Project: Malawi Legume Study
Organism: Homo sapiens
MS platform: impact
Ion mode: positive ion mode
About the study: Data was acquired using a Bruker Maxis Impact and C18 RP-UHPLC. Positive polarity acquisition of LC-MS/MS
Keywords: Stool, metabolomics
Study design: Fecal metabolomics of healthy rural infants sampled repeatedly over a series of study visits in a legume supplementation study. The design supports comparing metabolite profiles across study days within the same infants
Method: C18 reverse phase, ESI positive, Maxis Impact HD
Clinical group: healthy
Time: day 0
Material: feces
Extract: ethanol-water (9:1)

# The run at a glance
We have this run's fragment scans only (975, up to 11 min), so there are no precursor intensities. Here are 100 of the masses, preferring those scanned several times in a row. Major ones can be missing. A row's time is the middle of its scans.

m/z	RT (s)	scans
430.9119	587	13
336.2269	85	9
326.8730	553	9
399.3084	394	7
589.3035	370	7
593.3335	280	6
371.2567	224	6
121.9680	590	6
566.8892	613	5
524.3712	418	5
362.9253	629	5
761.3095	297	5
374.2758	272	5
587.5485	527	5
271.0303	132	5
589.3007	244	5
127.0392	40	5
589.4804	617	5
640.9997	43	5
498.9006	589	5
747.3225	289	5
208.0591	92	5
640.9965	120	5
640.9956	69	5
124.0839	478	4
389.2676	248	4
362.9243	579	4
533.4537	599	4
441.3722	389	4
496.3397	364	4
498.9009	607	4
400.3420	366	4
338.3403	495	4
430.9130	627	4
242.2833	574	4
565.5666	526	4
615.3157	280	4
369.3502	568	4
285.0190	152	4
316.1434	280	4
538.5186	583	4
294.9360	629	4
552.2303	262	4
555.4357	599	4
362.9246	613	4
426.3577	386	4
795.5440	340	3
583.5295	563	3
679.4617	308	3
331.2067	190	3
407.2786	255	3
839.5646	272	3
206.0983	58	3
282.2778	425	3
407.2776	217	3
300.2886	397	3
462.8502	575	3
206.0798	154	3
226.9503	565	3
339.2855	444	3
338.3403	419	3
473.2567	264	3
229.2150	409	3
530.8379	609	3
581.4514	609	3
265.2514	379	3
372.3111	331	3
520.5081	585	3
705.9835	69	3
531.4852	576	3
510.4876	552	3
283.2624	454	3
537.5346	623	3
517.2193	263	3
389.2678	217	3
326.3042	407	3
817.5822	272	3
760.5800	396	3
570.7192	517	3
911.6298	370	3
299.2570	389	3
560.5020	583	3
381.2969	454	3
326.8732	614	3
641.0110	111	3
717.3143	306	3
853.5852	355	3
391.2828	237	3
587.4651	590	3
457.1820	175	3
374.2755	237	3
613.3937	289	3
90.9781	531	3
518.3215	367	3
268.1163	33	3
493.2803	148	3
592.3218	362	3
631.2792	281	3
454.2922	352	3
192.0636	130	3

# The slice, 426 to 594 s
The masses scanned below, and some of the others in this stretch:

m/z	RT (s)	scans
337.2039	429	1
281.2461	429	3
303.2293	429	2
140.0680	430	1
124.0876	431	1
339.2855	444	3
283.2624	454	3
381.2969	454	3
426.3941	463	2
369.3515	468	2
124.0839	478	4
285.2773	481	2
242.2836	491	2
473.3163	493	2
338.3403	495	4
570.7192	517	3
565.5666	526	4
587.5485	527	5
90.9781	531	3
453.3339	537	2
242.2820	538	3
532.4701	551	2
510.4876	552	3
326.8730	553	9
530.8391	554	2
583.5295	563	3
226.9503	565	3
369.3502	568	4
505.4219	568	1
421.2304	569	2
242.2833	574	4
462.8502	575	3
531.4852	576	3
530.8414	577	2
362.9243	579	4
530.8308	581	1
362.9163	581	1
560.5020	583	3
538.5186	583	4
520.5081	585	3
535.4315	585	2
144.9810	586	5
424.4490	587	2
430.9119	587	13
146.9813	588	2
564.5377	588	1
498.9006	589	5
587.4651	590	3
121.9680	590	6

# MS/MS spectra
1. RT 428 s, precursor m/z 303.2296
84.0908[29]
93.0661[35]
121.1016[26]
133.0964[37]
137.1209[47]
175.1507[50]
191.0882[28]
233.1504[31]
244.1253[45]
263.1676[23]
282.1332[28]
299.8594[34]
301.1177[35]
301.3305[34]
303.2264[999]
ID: Ion formula probably C18H32NaO2+. A better scan would help confirm this.

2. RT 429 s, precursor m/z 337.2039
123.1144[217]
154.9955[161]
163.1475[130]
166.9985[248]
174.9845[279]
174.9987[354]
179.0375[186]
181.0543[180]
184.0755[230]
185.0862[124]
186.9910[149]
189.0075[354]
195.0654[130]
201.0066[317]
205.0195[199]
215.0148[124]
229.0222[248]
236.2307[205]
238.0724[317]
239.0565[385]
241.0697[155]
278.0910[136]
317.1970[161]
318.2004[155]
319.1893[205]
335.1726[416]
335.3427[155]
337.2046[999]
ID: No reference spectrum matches. No formula scored well. Precursor loses HF to 317.1970. Small ions: 163.1475 C12H19+.

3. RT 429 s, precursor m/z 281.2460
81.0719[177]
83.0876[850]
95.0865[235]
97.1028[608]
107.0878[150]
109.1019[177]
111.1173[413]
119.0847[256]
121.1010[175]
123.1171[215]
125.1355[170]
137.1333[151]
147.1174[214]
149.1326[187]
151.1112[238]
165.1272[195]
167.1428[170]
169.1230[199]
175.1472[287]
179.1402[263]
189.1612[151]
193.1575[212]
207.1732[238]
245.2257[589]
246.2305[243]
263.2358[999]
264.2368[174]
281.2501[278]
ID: Likely formula C18H32O2 ([M+H]+, ion C18H33O2+). Likely class: Fatty Acyls.
Annotated peaks: 281.2501 C18H33O2+ precursor | 263.2358 C18H31O+ (loss of H2O) | 245.2257 C18H29+ (loss of 2 H2O) | 207.1732 C14H23O+ (loss of C4H10O) | 193.1575 C13H21O+ (loss of C5H12O) | 169.1230 C10H17O2+ | 167.1428 C11H19O+ | 165.1272 C11H17O+ | 151.1112 C10H15O+ | 149.1326 C11H17+ | 147.1174 C11H15+ | 137.1333 C10H17+ | 123.1171 C9H15+ | 121.1010 C9H13+ | 119.0847 C9H11+ | 111.1173 C8H15+ | 109.1019 C8H13+ | 95.0865 C7H11+

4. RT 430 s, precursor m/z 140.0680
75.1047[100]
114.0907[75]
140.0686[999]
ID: Ion formula probably C5H11NNaO2+. A better scan would help confirm this.

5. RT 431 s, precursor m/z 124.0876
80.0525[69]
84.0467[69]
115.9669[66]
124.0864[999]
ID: Ion formula probably C6H10N3+. A better scan would help confirm this.

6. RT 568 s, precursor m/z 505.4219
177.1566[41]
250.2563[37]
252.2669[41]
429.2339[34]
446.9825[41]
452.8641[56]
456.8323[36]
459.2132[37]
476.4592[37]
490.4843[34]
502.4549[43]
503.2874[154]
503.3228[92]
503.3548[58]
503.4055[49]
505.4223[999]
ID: Ion formula probably C30H58NaO4+. This ion alone may not settle the call.

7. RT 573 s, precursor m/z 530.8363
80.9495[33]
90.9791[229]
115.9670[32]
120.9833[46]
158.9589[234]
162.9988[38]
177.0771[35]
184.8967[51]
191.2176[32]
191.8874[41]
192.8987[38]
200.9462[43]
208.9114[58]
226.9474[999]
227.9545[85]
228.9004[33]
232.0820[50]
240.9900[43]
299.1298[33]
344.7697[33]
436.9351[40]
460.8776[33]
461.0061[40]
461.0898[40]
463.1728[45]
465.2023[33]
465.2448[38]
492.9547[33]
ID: Likely inorganic or metal-containing ion.

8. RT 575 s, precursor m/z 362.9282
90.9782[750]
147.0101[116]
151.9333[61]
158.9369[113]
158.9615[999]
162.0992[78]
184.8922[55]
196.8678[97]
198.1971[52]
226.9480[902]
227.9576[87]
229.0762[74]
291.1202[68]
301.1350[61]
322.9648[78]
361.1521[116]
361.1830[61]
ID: Likely salt cluster ion.

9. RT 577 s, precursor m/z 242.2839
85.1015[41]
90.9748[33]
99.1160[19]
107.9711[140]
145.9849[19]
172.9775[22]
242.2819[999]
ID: Composition C16H36N+; not identified further.

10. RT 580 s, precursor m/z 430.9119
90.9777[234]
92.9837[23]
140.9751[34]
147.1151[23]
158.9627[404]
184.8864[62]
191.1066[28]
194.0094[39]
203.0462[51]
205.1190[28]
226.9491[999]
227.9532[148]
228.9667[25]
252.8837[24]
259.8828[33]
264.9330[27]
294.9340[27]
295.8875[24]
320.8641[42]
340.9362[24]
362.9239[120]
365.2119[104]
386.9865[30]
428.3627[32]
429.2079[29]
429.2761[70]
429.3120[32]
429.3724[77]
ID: Likely salt cluster ion.

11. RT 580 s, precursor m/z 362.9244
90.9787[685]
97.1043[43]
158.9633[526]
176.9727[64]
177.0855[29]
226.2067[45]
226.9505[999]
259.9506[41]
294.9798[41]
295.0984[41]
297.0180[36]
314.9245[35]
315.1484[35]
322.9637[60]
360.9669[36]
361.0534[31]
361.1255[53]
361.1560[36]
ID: Likely salt cluster ion.

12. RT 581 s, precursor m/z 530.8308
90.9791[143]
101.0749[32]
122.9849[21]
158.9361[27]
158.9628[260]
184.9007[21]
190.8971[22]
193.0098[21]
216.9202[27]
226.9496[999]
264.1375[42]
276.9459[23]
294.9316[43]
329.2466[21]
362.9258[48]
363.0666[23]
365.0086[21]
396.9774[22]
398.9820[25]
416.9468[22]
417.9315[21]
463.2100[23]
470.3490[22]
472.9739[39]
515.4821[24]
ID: Likely inorganic or metal-containing ion.

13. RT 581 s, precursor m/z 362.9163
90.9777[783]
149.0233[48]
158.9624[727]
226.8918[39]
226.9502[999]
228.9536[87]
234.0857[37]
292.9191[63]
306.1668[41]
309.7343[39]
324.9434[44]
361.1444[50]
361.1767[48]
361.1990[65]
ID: Likely inorganic or metal-containing ion.

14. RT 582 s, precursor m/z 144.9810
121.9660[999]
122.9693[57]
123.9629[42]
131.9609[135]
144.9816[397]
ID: Likely inorganic or metal-containing ion.

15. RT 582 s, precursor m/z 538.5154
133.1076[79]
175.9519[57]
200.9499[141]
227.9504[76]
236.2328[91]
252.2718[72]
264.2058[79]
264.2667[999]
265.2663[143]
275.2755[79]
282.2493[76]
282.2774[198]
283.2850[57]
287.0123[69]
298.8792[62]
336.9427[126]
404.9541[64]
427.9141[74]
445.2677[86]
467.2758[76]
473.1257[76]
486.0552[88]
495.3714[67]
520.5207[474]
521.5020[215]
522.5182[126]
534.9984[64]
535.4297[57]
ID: Composition C34H68NO3+; not identified further. A better scan would help confirm this.

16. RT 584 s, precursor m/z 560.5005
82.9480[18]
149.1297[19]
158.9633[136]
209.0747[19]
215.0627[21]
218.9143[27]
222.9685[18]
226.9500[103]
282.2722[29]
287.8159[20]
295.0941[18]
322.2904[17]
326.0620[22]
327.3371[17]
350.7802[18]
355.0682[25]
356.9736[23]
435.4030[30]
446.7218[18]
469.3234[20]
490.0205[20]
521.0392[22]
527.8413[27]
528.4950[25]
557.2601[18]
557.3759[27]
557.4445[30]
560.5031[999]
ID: Ion formula probably C36H66NO3+. A better scan would help confirm this.

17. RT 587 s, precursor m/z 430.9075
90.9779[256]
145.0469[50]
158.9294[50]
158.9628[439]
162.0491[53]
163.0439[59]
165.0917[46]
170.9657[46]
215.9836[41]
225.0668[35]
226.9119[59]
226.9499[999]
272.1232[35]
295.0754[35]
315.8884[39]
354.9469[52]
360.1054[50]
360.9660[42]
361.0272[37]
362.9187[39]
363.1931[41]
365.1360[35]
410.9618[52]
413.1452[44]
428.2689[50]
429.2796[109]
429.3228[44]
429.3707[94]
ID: Likely inorganic or metal-containing ion.

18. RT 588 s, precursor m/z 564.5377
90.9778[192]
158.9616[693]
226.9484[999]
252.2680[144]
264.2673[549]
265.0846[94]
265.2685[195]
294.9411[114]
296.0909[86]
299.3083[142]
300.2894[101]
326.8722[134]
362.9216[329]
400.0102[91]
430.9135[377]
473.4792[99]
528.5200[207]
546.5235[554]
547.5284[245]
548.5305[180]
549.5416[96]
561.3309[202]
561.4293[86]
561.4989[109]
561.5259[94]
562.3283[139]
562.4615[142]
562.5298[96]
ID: Composition C36H70NO3+; not identified further. Much of the strong signal is not assigned to this ion.

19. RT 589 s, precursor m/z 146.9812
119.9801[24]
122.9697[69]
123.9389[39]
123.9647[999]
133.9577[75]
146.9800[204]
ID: Likely inorganic or metal-containing ion.

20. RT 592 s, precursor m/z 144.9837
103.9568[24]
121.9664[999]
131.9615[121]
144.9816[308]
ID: Ion formula probably C5H2N2NaS+. A better scan would help confirm this. Much of the strong signal is not assigned to this ion.

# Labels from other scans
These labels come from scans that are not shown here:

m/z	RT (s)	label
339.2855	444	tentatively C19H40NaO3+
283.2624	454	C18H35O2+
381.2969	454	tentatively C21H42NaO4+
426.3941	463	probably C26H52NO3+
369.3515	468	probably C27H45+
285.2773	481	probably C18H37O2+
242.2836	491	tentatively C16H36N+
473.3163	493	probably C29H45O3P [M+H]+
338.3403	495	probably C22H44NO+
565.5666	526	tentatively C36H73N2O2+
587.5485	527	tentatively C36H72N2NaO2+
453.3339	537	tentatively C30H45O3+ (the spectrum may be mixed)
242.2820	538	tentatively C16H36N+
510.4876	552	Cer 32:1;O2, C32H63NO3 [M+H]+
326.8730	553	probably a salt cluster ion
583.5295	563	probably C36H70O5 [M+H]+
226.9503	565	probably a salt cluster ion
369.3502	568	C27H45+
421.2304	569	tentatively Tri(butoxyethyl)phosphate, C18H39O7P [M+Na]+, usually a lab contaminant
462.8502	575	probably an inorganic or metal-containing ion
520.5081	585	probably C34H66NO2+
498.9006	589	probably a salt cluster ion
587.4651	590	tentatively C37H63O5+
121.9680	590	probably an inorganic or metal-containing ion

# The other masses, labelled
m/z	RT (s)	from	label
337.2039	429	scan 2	unknown
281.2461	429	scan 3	probably C18H32O2 [M+H]+
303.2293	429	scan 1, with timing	probably [M+Na]+ of the molecule that gives 281.2461 (C18H32O2)
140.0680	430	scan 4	tentatively C5H11NNaO2+
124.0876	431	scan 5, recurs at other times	tentatively C6H10N3+ (perhaps background, or a peak's tail)
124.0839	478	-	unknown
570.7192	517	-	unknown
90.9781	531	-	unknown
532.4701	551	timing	probably [M+Na]+ of the molecule that gives 510.4876 (Cer 32:1;O2)
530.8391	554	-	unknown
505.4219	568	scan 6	tentatively C30H58NaO4+
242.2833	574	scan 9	probably C16H36N+
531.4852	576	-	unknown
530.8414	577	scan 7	probably an inorganic or metal-containing ion
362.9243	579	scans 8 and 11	probably a salt cluster ion
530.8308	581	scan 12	probably an inorganic or metal-containing ion
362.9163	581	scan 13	probably an inorganic or metal-containing ion
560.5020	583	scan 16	tentatively C36H66NO3+
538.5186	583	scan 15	probably C34H68NO3+
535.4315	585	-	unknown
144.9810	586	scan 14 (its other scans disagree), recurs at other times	probably an inorganic or metal-containing ion (perhaps background, or a peak's tail)
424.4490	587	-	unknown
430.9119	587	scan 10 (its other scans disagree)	probably a salt cluster ion
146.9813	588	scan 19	probably an inorganic or metal-containing ion
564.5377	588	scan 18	probably C36H70NO3+ (the spectrum may be mixed)

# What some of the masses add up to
- At 429 s, 2 masses probably come from one molecule, C18H32O2: 281.2461 [M+H]+ and 303.2293 [M+Na]+.
- At 552 s, 2 masses probably come from one molecule, Cer 32:1;O2 (C32H63NO3): 510.4876 [M+H]+ and 532.4701 [M+Na]+.